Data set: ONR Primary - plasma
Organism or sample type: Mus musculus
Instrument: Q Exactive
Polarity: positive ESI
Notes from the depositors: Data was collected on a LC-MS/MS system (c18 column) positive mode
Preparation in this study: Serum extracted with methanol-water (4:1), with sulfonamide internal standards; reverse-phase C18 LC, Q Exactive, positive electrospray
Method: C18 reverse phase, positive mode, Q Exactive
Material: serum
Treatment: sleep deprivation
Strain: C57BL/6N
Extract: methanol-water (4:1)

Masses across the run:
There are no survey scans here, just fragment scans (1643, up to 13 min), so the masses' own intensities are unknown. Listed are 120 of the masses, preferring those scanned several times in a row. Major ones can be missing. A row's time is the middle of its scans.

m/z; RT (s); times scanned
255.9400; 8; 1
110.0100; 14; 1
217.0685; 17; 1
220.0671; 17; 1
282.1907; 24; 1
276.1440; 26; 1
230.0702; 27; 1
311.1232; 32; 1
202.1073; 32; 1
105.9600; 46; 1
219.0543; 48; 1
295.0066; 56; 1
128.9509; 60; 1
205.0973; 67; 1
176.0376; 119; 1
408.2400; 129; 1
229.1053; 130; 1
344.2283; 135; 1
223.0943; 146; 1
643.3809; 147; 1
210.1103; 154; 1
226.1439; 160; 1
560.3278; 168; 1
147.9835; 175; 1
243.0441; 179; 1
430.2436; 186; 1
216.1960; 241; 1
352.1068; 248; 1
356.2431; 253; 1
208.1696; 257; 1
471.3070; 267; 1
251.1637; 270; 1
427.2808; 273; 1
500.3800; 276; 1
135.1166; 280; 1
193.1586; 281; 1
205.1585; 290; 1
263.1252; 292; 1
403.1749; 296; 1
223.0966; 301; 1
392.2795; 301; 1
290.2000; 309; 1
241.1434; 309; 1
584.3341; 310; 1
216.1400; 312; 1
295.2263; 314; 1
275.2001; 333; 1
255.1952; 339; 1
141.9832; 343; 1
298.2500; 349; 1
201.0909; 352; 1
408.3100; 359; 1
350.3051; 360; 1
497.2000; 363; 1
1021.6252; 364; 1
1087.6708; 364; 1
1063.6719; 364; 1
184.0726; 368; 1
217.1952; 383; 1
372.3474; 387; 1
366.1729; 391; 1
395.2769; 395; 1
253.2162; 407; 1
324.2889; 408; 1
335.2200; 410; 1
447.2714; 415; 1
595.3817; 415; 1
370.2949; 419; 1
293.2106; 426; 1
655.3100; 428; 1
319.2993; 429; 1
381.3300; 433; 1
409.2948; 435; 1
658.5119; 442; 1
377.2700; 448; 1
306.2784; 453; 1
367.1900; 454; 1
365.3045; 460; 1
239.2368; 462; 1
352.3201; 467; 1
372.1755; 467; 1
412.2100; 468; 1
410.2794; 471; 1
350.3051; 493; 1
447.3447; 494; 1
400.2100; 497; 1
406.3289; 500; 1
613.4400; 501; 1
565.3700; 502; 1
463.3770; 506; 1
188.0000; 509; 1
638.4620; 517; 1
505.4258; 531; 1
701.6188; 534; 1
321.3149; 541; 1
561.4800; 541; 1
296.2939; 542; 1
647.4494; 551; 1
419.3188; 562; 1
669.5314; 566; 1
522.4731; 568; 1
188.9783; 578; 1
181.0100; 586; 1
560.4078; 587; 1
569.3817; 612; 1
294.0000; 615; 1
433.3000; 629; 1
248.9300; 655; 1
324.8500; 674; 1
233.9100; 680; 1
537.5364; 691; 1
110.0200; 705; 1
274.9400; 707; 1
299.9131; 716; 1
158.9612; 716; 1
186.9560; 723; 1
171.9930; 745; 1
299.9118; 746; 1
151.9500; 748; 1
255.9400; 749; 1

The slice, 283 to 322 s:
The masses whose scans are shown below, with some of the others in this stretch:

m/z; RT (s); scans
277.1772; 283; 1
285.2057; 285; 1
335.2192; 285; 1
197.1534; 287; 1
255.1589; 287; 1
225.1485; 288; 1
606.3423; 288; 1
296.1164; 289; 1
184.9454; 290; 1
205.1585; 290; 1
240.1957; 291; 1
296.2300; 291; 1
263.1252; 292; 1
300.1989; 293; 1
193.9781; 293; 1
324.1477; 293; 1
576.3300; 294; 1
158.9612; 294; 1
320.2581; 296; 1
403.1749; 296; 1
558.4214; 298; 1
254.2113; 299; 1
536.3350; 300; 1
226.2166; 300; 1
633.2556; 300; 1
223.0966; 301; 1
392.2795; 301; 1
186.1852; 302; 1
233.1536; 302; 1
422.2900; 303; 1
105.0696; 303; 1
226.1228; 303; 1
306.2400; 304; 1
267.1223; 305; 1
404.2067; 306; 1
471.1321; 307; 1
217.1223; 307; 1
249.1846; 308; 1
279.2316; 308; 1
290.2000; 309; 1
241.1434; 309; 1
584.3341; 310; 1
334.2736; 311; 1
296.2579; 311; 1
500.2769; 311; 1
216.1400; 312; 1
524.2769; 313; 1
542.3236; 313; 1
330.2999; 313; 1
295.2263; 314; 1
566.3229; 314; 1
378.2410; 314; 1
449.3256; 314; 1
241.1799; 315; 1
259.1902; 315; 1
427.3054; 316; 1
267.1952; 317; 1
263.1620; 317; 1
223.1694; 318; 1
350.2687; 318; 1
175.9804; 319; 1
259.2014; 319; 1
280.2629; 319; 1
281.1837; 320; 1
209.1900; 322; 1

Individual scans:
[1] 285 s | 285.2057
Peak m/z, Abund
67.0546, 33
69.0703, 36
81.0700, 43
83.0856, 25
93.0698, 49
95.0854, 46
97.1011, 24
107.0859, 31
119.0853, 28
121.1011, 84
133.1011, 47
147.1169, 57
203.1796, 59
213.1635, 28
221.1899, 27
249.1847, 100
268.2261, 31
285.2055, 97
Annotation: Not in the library, but it fragments like Nephromopsic acid (CCCCCCCCCCCCCC1OC(=O)C(C)C1C(=O)O) offset by -42.0470 = -C3H6. That gives C16H28O4 ([M+H]+). Suggests C3H6 fewer (shorter chain). The scaffold is a hypothesis.

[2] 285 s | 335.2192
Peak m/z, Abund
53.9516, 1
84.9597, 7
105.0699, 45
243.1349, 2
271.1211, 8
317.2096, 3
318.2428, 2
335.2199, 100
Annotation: Likely formula C18H32O4 ([M+Na]+, ion C18H32NaO4+). (p = 0.94)

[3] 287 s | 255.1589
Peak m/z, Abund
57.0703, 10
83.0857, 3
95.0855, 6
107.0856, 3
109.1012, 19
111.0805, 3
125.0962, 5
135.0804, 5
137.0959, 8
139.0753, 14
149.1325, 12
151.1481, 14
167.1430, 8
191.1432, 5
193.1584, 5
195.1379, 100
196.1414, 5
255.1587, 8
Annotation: The ion is C14H23O4+. (p = 0.99)

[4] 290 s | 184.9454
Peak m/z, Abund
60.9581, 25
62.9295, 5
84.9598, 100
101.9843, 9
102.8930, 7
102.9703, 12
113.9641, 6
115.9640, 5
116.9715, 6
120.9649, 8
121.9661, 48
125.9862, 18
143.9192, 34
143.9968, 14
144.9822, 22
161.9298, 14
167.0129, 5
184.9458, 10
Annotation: Likely inorganic or metal-containing ion. (p = 0.65)

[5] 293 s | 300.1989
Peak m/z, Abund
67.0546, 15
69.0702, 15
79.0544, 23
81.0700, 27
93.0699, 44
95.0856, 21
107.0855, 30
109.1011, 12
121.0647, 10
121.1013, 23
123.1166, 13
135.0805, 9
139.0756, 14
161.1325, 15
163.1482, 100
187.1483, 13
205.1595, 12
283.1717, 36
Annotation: The ion is C16H30NO2S+. (p = 0.93)

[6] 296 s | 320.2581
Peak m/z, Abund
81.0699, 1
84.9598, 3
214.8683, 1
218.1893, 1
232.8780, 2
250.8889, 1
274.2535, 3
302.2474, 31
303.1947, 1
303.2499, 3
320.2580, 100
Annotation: Likely formula C20H33NO2 ([M+H]+, ion C20H34NO2+). (p = 0.98)

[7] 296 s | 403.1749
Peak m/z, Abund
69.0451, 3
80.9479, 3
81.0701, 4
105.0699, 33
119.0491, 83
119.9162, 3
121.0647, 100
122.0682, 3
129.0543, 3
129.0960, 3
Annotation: Likely formula C22H26O7 ([M+H]+, ion C22H27O7+). (p = 0.90). Likely class: Benzene and substituted derivatives.
Structure candidates for C22H26O7 [M+H]+, most likely first:
  Cc1ccc(C2OC3COC(c4ccc(CO)cc4)OC3C(C(O)CO)O2)cc1 (in silico) (6%)
  Cc1ccc(C2OCC3OC(c4ccc(CO)cc4)OC(C(O)CO)C3O2)cc1 (in silico) (4%)
  Cc1ccc(C(=O)OCC(O)C(O)C(O)C2COC(c3ccc(C)cc3)O2)cc1 (in silico) (4%)
  something else (86%)

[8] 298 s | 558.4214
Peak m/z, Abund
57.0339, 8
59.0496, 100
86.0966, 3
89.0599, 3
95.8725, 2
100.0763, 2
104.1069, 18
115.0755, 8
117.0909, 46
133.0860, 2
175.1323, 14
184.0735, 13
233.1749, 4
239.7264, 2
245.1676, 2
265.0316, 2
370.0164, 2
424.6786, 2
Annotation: C27H56O10, seen as [M+NH4]+; assigned to PPG (9), CC(O)COC(C)COC(C)COC(C)COC(C)COC(C)COC(C)COC(C)COC(C)CO. (p = 0.91). Likely class: Organooxygen compounds.
Structure candidates for C27H56O10 [M+NH4]+, most likely first:
  PPG (9), CC(O)COC(C)COC(C)COC(C)COC(C)COC(C)COC(C)COC(C)COC(C)CO (91%)
  something else (9%)

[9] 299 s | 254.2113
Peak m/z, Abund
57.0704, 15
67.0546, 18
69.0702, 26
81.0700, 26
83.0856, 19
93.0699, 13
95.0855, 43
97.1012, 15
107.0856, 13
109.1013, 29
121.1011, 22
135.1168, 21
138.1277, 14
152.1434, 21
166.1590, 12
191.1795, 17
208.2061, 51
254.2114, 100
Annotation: The ion is C15H28NO2+. (p = 0.99)

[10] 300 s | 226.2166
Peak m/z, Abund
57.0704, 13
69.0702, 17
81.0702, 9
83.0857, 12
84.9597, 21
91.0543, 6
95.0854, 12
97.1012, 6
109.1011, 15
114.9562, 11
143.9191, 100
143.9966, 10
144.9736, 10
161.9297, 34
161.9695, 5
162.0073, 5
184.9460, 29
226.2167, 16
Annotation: Best ion formula, uncertain: C14H28NO+. This spectrum alone may not be enough to confirm it. Some main peaks are unassigned, so the spectrum may be mixed.

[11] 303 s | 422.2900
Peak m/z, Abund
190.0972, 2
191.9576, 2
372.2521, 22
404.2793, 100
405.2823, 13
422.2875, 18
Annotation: Likely formula C24H39NO5 ([M+H]+, ion C24H40NO5+). (p = 0.99) Likely class: Prenol lipids.

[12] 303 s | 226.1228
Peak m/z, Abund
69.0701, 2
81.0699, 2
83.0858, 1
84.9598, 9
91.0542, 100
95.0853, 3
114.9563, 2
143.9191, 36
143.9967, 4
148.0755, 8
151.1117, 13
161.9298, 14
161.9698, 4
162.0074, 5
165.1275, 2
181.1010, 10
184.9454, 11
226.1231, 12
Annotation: The ion is C15H16NO+. (p = 1.00)

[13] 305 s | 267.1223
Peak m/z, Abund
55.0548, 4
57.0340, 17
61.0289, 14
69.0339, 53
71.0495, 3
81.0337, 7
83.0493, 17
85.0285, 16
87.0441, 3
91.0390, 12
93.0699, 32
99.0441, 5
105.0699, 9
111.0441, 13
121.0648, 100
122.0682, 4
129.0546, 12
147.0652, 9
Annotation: The ion is C14H19O5+. (p = 1.00).
Structure candidates for C14H20O6 [M+H-H2O]+, most likely first:
  Cc1ccc(C2OC(CO)C(O)C(C(O)CO)O2)cc1 (6%)
  Cc1ccc(C2OCC(O)C(C(O)C(O)CO)O2)cc1 (6%)
  something else (88%)

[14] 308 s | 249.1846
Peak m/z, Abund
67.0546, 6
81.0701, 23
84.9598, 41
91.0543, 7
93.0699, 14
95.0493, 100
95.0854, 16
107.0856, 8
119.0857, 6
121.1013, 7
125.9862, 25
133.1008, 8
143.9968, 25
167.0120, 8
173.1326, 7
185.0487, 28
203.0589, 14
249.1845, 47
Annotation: The ion is C16H25O2+. (p = 0.93)

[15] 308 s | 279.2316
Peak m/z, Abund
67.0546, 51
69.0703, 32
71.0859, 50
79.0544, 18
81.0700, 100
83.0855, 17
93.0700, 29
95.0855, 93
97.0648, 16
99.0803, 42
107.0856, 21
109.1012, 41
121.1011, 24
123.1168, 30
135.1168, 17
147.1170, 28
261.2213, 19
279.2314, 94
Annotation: The ion is C18H31O2+. (p = 1.00) Likely class: Fatty Acyls.

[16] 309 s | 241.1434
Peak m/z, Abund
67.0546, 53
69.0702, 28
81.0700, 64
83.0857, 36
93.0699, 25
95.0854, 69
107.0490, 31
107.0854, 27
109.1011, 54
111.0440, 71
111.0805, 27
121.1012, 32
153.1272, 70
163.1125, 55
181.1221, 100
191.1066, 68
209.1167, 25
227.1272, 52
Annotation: The ion is C13H21O4+. (p = 0.99).
Structure candidates for C13H20O4 [M+H]+, most likely first:
  methyl 7-(3-hydroxy-5-oxocyclopenten-1-yl)heptanoate, COC(=O)CCCCCCC1=CC(O)CC1=O (9%)
  methyl 7-(2,5-dioxocyclopentyl)heptanoate, COC(=O)CCCCCCC1C(=O)CCC1=O (9%)
  methyl 7-(2-methyl-5-oxo-2H-furan-4-yl)heptanoate, COC(=O)CCCCCCC1=CC(C)OC1=O (4%)
  methyl 7-(4-hydroxy-5-oxocyclopenten-1-yl)heptanoate, COC(=O)CCCCCCC1=CCC(O)C1=O (4%)
  something else (74%)

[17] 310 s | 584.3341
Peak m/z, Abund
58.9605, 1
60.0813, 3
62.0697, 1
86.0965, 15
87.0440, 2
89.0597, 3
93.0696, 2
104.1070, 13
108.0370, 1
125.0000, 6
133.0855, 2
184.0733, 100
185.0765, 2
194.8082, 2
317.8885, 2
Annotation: A weak lead: LPC 22:6;O, C30H50NO8P, [M+H]+. (p = 0.57)

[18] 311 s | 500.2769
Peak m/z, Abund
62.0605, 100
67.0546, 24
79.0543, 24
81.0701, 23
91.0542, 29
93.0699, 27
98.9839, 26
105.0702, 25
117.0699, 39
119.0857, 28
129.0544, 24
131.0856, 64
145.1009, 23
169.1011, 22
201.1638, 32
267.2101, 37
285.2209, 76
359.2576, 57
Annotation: LPE 20:5, C25H42NO7P, [M+H]+; lysophosphatidylethanolamine by its class-specific fragments. The chain is known only by its carbons and double bonds.

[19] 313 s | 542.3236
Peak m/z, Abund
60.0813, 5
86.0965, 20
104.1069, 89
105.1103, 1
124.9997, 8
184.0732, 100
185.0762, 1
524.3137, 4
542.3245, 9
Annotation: Lipid: LPC 20:5 (C28H48NO7P, [M+H]+). Double-bond position and branching are not determined.

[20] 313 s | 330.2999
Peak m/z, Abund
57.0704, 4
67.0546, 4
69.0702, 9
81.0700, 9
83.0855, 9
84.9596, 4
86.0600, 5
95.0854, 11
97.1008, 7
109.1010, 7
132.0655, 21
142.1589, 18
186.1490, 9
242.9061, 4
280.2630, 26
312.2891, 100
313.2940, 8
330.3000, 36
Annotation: Likely formula C19H39NO3 ([M+H]+, ion C19H40NO3+). (p = 0.88).
Structure candidates for C19H39NO3 [M+H]+, most likely first:
  CCCCCCCCC(N)C(O)CCCCCCCC(=O)OC (in silico) (6%)
  methyl 9-amino-10-hydroxyoctadecanoate, CCCCCCCCC(O)C(N)CCCCCCCC(=O)OC (6%)
  something else (88%)

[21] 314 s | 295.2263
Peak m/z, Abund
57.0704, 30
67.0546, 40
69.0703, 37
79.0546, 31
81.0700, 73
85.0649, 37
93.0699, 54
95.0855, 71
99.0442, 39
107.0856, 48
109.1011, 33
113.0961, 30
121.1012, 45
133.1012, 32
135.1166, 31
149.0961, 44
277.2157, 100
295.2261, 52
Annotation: The ion is C18H31O3+. (p = 1.00)

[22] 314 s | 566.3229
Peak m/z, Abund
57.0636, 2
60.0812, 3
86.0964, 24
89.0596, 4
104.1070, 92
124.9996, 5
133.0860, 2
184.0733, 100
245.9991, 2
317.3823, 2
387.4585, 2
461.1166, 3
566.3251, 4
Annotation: Appears at about the same time as scan 17, and the two masses fit one molecule, C30H50NO8P, as [M+H]+ there and [M+H-H2O]+ here. Without that clue: The ion is C28H50NNaO7P+. (p = 0.98) Likely class: Glycerophospholipids.

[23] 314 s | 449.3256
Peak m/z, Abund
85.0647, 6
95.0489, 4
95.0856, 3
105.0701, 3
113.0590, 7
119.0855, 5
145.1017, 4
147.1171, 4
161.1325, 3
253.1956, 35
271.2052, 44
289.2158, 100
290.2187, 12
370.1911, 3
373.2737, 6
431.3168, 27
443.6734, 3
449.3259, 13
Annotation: The ion is C27H45O5+. (p = 1.00) Likely class: Steroids and steroid derivatives.

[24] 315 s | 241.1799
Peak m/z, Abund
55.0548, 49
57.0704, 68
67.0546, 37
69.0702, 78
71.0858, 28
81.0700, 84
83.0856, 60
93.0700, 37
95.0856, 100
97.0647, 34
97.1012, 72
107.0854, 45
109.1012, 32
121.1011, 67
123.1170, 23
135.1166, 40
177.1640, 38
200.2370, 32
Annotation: The ion is C14H25O3+. (p = 1.00)

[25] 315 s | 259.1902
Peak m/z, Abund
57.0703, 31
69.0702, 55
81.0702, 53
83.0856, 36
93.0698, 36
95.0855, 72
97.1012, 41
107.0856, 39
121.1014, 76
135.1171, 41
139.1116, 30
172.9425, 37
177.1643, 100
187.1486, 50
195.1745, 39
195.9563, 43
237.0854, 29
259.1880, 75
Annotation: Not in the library, but it fragments like Brassylic acid (O=C(O)CCCCCCCCCCCC(=O)O) offset by +14.0157 = +CH2. Likely C14H26O4, observed as [M+H]+. The formula is firmer than the structure.

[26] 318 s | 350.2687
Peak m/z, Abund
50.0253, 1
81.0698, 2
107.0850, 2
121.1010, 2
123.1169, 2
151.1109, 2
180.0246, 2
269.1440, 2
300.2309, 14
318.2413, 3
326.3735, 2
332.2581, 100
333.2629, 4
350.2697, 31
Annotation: Likely formula C21H35NO3 ([M+H]+, ion C21H36NO3+). (p = 0.99).
Structure candidates for C21H35NO3 [M+H]+, most likely first:
  CCC1(O)CC2C3CC(OC)=C(OC)C=C3CCN2CC1CC(C)C (6%)
  COC(=O)NC1CCC2C3CCC4CC(O)CCC4(C)C3CCC12C (4%)
  something else (90%)

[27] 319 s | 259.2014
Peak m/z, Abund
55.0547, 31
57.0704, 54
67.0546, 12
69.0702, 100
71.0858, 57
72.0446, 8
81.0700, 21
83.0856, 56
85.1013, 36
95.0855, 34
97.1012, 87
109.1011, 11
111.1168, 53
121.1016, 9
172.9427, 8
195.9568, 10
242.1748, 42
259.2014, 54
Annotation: The ion is C13H27N2O3+. (p = 0.94)

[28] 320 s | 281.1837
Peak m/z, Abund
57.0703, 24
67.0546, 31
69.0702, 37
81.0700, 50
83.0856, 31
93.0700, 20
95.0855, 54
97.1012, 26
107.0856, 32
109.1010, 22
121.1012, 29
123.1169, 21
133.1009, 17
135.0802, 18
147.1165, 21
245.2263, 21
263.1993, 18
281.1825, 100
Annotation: The ion is C13H26N2NaO3+. This ion alone may not settle the call. (p = 0.92)

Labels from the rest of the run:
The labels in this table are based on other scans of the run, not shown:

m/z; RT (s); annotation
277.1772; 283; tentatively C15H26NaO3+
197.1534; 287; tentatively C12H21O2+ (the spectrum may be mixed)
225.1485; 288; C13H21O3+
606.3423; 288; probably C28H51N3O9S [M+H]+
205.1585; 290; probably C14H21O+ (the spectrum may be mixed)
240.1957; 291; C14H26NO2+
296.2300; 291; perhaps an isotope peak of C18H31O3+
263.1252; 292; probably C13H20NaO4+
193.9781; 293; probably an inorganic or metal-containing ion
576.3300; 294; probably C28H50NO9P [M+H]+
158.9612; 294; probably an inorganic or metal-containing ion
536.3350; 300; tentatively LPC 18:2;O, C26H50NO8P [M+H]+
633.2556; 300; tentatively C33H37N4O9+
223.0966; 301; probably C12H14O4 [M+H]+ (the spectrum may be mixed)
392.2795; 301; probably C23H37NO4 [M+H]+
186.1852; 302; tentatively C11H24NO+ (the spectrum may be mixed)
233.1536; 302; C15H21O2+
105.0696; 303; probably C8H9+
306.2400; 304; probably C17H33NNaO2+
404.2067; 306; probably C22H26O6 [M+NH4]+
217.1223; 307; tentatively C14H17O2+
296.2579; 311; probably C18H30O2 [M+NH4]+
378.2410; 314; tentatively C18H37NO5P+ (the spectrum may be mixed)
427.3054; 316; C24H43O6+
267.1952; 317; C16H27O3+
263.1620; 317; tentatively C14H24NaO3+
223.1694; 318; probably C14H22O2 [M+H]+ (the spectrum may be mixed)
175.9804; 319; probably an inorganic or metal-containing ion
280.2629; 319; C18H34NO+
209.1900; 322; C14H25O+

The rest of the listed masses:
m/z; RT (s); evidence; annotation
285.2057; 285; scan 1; probably C16H28O4 [M+H]+
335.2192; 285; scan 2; probably C18H32O4 [M+Na]+
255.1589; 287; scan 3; C14H23O4+
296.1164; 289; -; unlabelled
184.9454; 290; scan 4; probably an inorganic or metal-containing ion
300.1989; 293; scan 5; C16H30NO2S+
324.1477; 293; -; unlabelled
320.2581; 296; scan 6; probably C20H33NO2 [M+H]+
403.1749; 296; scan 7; probably C22H26O7 [M+H]+
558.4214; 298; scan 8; PPG (9), C27H56O10 [M+NH4]+, usually a lab contaminant
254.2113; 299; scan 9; C15H28NO2+
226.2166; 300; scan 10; tentatively C14H28NO+ (the spectrum may be mixed)
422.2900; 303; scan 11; probably C24H39NO5 [M+H]+
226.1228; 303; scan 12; C15H16NO+
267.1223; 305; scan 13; C14H19O5+
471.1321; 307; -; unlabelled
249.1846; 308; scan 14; C16H25O2+
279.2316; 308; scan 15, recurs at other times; C18H31O2+ (perhaps background, or a peak's tail)
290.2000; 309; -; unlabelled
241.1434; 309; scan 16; C13H21O4+
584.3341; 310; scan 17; tentatively LPC 22:6;O, C30H50NO8P [M+H]+
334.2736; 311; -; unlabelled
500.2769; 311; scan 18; LPE 20:5, C25H42NO7P [M+H]+
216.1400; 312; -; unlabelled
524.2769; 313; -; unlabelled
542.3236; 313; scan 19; LPC 20:5, C28H48NO7P [M+H]+
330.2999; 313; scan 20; probably C19H39NO3 [M+H]+
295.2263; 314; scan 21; C18H31O3+
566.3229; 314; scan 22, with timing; C28H50NNaO7P+, though it may just be [M+H-H2O]+ of the molecule that gives 584.3341 (tentatively LPC 22:6;O)
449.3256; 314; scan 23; C27H45O5+
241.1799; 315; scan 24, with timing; probably [M+H-H2O]+ of the molecule that gives 259.1902 (C14H26O4)
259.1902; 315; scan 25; probably C14H26O4 [M+H]+
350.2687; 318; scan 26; probably C21H35NO3 [M+H]+
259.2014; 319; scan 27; C13H27N2O3+
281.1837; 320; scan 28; probably C13H26N2NaO3+

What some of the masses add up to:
- At 315 s, 2 masses probably come from one molecule, C14H26O4: 259.1902 [M+H]+ and 241.1799 [M+H-H2O]+.